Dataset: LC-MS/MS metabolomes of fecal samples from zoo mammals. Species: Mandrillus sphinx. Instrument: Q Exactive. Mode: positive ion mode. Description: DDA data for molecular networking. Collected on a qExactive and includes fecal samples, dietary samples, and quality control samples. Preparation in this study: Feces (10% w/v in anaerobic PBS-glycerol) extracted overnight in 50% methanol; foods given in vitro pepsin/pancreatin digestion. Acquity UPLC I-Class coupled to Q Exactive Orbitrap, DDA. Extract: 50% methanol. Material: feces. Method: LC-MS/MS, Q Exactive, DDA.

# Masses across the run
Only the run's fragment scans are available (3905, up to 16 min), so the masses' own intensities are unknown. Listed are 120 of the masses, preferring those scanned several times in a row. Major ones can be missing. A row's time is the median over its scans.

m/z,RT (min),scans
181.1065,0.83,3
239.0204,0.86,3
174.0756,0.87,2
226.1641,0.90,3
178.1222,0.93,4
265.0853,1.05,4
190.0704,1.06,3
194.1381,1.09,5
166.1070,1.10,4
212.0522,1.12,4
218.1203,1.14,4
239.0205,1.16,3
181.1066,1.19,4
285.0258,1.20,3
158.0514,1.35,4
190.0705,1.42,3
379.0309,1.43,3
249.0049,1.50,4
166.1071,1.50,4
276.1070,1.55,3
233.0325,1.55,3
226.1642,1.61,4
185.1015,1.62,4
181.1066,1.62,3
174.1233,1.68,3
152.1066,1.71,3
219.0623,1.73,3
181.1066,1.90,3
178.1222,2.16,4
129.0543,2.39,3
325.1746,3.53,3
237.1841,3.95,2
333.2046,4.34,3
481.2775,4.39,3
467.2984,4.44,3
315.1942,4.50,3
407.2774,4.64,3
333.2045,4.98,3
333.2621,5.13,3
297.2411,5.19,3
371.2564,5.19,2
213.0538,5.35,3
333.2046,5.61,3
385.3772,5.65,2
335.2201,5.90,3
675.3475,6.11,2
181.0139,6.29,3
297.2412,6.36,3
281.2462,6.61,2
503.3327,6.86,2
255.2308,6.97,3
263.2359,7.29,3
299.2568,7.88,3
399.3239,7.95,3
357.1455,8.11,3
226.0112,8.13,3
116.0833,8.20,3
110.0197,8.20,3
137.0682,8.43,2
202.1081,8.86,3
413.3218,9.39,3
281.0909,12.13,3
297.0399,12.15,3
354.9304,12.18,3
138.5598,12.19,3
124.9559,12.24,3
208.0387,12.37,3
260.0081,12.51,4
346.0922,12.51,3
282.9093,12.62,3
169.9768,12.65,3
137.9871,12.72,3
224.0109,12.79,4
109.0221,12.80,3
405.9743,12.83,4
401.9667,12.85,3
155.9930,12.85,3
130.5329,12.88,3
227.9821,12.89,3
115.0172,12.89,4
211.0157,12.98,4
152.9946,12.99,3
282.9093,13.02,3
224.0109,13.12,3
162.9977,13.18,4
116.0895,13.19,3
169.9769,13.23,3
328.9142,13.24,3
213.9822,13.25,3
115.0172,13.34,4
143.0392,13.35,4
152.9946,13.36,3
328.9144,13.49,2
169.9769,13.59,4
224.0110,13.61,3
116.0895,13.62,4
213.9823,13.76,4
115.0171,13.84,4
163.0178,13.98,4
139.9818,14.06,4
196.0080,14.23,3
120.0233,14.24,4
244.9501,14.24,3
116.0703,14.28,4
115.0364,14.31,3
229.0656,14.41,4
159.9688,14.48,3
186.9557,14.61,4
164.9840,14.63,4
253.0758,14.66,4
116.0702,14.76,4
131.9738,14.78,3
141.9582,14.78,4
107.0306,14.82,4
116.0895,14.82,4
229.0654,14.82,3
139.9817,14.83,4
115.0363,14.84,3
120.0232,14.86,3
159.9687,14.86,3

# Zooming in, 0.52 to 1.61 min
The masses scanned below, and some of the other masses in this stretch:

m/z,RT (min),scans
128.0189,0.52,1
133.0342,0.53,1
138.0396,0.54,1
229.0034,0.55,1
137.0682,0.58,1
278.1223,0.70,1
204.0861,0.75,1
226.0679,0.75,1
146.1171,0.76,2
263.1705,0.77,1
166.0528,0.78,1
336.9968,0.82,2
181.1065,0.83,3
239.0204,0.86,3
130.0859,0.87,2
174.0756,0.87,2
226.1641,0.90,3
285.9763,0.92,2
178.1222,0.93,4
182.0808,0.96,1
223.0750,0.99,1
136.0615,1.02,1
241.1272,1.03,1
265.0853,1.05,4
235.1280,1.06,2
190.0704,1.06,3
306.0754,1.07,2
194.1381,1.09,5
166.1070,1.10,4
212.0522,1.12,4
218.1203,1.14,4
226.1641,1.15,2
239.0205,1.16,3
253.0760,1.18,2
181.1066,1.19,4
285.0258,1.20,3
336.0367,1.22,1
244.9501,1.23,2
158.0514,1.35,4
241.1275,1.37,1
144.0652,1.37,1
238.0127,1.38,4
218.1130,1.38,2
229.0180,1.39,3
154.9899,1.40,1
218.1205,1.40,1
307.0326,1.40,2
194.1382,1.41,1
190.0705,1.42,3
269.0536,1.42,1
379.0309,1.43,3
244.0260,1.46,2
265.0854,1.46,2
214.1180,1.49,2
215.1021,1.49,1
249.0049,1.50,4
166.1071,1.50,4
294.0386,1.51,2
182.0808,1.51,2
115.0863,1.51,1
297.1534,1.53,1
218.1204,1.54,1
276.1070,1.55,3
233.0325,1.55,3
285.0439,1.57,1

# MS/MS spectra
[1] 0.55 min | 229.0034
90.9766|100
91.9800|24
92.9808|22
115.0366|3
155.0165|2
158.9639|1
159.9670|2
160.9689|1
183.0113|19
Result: Likely inorganic or metal-containing ion. Estimated probability 0.65.

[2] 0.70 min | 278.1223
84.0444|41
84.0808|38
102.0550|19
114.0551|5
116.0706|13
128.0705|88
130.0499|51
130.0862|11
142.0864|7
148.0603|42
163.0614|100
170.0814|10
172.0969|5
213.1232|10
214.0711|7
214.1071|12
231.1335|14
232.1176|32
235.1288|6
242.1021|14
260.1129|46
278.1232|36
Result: C11H20NO7+; most likely C11H19NO7 as [M+H]+. No structure assigned. Estimated probability 0.88. Likely class: Carboxylic acids and derivatives.
Peaks: 278.1232 C11H20NO7+ precursor | 260.1129 C11H18NO6+ (H2O lost) | 242.1021 C11H16NO5+ (2 H2O lost) | 232.1176 C10H18NO5+ (CH2O2 lost) | 214.1071 C10H16NO4+ (CH2O2 + H2O lost) | 214.0711 C9H12NO5+ | 172.0969 C8H14NO3+ | 170.0814 C8H12NO3+ | 148.0603 C5H10NO4+ | 142.0864 C7H12NO2+ | 130.0862 C6H12NO2+ | 130.0499 C5H8NO3+ | 128.0705 C6H10NO2+ | 116.0706 C5H10NO2+ | 114.0551 C5H8NO2+ | 102.0550 C4H8NO2+ | 84.0808 C5H10N+ | 84.0444 C4H6NO+

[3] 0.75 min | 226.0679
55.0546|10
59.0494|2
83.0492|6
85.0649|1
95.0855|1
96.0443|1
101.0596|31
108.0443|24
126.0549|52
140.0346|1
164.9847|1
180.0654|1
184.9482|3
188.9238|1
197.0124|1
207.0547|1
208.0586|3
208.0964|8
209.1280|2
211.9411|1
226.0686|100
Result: The ion is C8H13NNaO5+. This ion alone may not settle the call. Estimated probability 0.92.
Peaks: 226.0686 C8H13NNaO5+ precursor | 208.0586 C8H11NNaO4+ (H2O lost) | 126.0549 C6H8NO2+ | 108.0443 C6H6NO+ | 101.0596 C5H9O2+ | 83.0492 C5H7O+ | 55.0546 C4H7+

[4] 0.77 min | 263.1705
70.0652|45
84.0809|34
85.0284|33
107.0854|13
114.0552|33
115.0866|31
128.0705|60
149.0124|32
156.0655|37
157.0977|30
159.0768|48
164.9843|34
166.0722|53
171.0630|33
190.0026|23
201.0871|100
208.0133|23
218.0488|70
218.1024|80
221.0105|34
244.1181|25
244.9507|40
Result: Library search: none. No confident formula. Low-mass fragments fit 159.0768 C6H11N2O3+, 128.0705 C6H10NO2+, 115.0866 C5H11N2O+, 114.0552 C5H8NO2+, 84.0809 C5H10N+, 70.0652 C4H8N+. Commonly read as 84.0809 (lysine or pipecolate immonium), 70.0652 (proline immonium), though other structures fit.

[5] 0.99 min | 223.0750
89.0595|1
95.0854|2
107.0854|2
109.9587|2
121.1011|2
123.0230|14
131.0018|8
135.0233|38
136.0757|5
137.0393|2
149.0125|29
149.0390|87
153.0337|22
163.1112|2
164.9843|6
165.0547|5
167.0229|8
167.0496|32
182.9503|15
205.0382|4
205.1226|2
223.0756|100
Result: The ion is C10H16NaO2S+. This ion alone may not settle the call. Estimated probability 0.90.
Peaks: 223.0756 C10H16NaO2S+ precursor | 167.0496 C7H12NaOS+ (C3H4O lost) | 153.0337 C6H10NaOS+ (C4H6O lost) | 149.0390 C7H10NaS+ (C3H6O2 lost) | 135.0233 C6H8NaS+ (C4H8O2 lost) | 123.0230 C5H8NaS+

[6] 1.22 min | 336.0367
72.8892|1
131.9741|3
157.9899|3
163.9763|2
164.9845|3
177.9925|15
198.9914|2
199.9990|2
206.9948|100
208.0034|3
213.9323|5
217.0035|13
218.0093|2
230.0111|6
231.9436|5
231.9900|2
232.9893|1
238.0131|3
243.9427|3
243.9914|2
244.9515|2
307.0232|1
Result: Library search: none. Formula candidates: C14H11ClN3O5+ 0.26. Mass differences fit C5H7NO3 to 206.9948.

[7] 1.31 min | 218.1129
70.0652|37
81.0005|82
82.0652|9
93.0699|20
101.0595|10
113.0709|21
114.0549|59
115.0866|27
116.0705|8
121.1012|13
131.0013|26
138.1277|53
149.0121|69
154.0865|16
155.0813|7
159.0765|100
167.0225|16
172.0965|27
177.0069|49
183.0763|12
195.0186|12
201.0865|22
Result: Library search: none. No confident formula. Mass differences fit NH3 to 201.0865, H2O + NH3 to 183.0763. Low-mass fragments fit 172.0965 C8H14NO3+, 159.0765 C6H11N2O3+, 155.0813 C7H11N2O2+, 116.0705 C5H10NO2+, 115.0866 C5H11N2O+, 114.0549 C5H8NO2+, 113.0709 C5H9N2O+, 101.0595 C5H9O2+, 82.0652 C5H8N+, 70.0652 C4H8N+. Commonly read as 70.0652 (proline immonium), though other structures fit.

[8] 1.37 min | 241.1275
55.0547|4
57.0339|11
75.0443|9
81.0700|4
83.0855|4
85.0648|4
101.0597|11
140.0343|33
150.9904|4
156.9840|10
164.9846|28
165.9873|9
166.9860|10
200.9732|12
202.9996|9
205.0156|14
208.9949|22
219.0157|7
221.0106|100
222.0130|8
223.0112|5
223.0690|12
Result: C9H21O7+; most likely C9H20O7 as [M+H]+. No structure assigned. Some main peaks are unassigned, so the spectrum may be mixed.

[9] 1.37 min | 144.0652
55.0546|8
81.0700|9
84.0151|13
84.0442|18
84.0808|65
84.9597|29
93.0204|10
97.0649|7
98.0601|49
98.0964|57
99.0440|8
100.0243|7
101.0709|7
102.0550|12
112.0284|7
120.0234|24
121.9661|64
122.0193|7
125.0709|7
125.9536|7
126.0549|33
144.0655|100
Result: Tentative composition C6H10NO3+.

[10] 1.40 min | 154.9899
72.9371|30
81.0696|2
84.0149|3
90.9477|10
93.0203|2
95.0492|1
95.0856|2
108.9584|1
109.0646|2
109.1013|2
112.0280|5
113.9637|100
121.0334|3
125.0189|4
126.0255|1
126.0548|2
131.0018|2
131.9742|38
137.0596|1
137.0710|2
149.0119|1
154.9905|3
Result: Likely inorganic or metal-containing ion. Estimated probability 0.80.

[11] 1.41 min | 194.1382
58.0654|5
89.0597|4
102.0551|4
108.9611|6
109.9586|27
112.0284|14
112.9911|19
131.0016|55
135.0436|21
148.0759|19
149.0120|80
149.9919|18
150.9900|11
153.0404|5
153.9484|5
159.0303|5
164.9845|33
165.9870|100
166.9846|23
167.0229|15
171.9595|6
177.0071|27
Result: Tentative composition C8H20NO4+. This ion alone may not settle the call. Some main peaks are unassigned, so the spectrum may be mixed.

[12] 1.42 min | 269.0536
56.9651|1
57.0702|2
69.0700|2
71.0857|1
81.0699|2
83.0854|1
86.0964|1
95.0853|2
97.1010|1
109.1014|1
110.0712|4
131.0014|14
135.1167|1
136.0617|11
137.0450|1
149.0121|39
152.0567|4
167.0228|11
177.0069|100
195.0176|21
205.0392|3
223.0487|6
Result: Likely metal adduct ion. Estimated probability 0.77.

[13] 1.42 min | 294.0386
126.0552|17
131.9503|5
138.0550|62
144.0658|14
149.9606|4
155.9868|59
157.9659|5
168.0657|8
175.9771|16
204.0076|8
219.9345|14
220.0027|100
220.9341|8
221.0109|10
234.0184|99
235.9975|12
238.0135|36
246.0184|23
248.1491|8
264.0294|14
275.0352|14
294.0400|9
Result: Likely iron adduct ion: FeC9H18O7+. This scan alone may not settle the call. Estimated probability 0.81.

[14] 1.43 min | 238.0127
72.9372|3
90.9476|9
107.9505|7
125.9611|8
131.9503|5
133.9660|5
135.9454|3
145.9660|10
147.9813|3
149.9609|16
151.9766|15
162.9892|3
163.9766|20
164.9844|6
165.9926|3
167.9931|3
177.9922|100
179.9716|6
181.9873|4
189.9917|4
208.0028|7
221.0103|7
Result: Likely inorganic or metal-containing ion. Estimated probability 0.80.

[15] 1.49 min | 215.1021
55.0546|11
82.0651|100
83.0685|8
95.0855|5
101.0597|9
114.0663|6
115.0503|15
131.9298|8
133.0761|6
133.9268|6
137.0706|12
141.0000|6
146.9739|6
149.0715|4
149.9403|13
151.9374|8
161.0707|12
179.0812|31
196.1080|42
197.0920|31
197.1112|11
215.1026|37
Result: C9H15N2O4+; most likely C9H14N2O4 as [M+H]+. No structure assigned. Estimated probability 0.74.
Peaks: 215.1026 C9H15N2O4+ precursor | 197.0920 C9H13N2O3+ (H2O lost) | 179.0812 C9H11N2O2+ (2 H2O lost) | 161.0707 C9H9N2O+ (3 H2O lost) | 149.0715 C8H9N2O+ | 137.0706 C7H9N2O+ (C2H6O3 lost) | 133.0761 C8H9N2+ | 115.0503 C4H7N2O2+ | 101.0597 C5H9O2+ | 95.0855 C7H11+ | 82.0651 C5H8N+ | 55.0546 C4H7+

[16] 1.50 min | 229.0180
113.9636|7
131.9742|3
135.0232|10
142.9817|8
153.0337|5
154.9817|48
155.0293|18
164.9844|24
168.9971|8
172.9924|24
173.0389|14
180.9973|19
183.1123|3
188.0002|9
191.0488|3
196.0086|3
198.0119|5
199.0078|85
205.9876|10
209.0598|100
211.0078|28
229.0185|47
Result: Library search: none. No confident formula. Mass differences fit H2O to 211.0078, CH2O to 199.0078.

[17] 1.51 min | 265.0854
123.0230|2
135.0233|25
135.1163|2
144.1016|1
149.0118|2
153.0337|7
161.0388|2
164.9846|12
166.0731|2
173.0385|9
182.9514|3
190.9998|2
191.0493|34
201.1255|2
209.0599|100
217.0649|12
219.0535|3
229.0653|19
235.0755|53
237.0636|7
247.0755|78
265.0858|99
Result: Likely calcium adduct ion: CaC12H16N3Na+. This scan alone may not settle the call. Estimated probability 0.73.

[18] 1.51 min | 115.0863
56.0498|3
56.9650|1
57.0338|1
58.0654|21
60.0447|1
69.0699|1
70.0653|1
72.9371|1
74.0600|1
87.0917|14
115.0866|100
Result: The ion is C5H11N2O+. May be an in-source fragment. Estimated probability 1.00.
Peaks: 115.0866 C5H11N2O+ precursor | 87.0917 C4H11N2+ (CO lost) | 74.0600 C3H8NO+ (C2H3N lost) | 58.0654 C3H8N+ (C2H3NO lost) | 57.0338 C3H5O+ (C2H6N2 lost) | 56.0498 C3H6N+ (C2H5NO lost)

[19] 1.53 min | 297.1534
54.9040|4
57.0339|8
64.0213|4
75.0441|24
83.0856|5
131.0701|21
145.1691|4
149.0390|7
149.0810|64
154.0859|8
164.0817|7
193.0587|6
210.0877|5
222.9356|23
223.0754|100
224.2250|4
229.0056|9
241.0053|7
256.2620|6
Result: Tentative composition C12H25O8+. Some main peaks are unassigned, so the spectrum may be mixed.

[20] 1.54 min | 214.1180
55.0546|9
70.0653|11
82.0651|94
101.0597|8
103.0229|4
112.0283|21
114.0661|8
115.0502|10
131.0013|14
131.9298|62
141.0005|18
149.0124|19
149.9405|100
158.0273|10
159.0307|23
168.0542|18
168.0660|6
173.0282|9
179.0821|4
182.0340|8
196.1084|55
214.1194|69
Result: Tentative composition C9H16N3O3+.

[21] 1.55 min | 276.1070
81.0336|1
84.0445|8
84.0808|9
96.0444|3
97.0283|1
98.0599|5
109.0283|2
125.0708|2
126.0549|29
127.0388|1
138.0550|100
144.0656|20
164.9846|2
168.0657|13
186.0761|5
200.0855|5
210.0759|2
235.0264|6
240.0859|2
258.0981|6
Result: The ion is C11H18NO7+. Estimated probability 1.00. Likely class: Organooxygen compounds.
Peaks: 186.0761 C8H12NO4+ (C3H6O3 lost) | 168.0657 C8H10NO3+ | 144.0656 C6H10NO3+ | 138.0550 C7H8NO2+ | 126.0549 C6H8NO2+ | 98.0599 C5H8NO+ | 84.0808 C5H10N+ | 84.0445 C4H6NO+

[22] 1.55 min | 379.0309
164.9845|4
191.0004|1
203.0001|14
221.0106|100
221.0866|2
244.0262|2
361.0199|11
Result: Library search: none. Formula candidates: C16H12ClN2O7+ 0.19. Mass differences fit C6H8O6 to 203.0001.

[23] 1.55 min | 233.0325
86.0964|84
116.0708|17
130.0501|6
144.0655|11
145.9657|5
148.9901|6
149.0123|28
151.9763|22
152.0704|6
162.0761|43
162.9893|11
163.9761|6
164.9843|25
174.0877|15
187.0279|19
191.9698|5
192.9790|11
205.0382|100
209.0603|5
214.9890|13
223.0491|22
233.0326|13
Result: Likely iron adduct ion: FeC5H13N4O3+. Estimated probability 0.84.

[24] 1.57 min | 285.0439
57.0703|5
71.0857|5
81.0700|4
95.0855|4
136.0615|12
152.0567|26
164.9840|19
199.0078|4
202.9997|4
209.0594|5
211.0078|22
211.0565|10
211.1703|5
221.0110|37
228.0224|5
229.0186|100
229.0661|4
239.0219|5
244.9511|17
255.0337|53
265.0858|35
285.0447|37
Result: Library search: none. No confident formula. Mass differences fit CH2O to 255.0337. Low-mass fragments fit 57.0703 C4H9+.

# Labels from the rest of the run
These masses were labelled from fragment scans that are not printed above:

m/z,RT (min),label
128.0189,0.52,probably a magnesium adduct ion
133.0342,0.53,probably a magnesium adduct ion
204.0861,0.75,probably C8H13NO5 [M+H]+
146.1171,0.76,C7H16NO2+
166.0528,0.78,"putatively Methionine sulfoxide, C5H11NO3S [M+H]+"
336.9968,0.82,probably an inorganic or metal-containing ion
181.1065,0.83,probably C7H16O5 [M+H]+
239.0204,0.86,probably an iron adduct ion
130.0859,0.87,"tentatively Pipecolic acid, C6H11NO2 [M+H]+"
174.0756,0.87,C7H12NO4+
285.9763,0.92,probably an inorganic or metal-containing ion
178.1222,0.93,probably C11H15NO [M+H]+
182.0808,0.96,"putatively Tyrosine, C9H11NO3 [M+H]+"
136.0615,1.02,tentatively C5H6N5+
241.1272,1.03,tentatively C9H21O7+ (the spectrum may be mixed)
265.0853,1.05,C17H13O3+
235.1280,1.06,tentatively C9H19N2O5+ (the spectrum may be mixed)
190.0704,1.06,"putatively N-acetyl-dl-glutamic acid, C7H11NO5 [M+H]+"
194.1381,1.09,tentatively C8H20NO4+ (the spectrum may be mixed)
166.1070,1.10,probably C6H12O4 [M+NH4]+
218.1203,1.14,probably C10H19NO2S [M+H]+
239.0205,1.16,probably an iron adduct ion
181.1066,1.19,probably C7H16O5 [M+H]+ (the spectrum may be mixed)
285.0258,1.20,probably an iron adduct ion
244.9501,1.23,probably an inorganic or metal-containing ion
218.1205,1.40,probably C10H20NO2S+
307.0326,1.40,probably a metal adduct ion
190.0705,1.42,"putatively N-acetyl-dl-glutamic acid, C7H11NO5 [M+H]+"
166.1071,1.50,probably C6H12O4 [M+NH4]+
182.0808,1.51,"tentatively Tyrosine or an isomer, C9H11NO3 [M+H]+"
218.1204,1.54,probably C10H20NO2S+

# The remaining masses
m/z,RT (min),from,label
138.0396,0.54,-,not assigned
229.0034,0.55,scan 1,probably an inorganic or metal-containing ion
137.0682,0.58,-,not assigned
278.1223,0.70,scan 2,probably C11H19NO7 [M+H]+
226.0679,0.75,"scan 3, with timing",probably [M+Na]+ of the molecule that gives 204.0861 (C8H13NO5)
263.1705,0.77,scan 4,not assigned
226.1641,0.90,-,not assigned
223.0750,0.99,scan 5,probably C10H16NaO2S+
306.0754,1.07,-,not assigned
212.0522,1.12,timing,probably [M+Na]+ of the molecule that gives 190.0704 (putatively N-acetyl-dl-glutamic acid)
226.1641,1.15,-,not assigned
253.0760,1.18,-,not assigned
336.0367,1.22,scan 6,not assigned
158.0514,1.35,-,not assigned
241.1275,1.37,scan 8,probably C9H20O7 [M+H]+ (the spectrum may be mixed)
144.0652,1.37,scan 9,tentatively C6H10NO3+
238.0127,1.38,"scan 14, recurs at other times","probably an inorganic or metal-containing ion (perhaps background, or a peak's tail)"
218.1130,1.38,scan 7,not assigned
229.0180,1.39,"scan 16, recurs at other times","not assigned (perhaps background, or a peak's tail)"
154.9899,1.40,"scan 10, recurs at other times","probably an inorganic or metal-containing ion (perhaps background, or a peak's tail)"
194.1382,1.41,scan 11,tentatively C8H20NO4+ (the spectrum may be mixed)
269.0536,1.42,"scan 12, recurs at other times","probably a metal adduct ion (perhaps background, or a peak's tail)"
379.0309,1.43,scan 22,not assigned
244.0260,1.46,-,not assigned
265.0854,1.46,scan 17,probably a calcium adduct ion
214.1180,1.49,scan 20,tentatively C9H16N3O3+
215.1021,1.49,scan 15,probably C9H14N2O4 [M+H]+
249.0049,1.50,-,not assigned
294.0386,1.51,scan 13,probably an iron adduct ion
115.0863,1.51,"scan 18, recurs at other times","C5H11N2O+ (perhaps background, or a peak's tail)"
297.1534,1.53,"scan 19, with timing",probably [2M+H]+ of the molecule that gives 166.1071 (C6H12O4)
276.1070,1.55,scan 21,C11H18NO7+
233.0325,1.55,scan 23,probably an iron adduct ion
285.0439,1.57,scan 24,not assigned

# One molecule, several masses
- At 0.75 min, 2 masses probably come from one molecule, C8H13NO5: 204.0861 [M+H]+ and 226.0679 [M+Na]+.
- At 1.06 min, 2 masses probably come from one molecule, putatively N-acetyl-dl-glutamic acid (C7H11NO5): 190.0704 [M+H]+ and 212.0522 [M+Na]+.
- At 1.50 min, 2 masses probably come from one molecule, C6H12O4: 166.1071 [M+NH4]+ and 297.1534 [2M+H]+.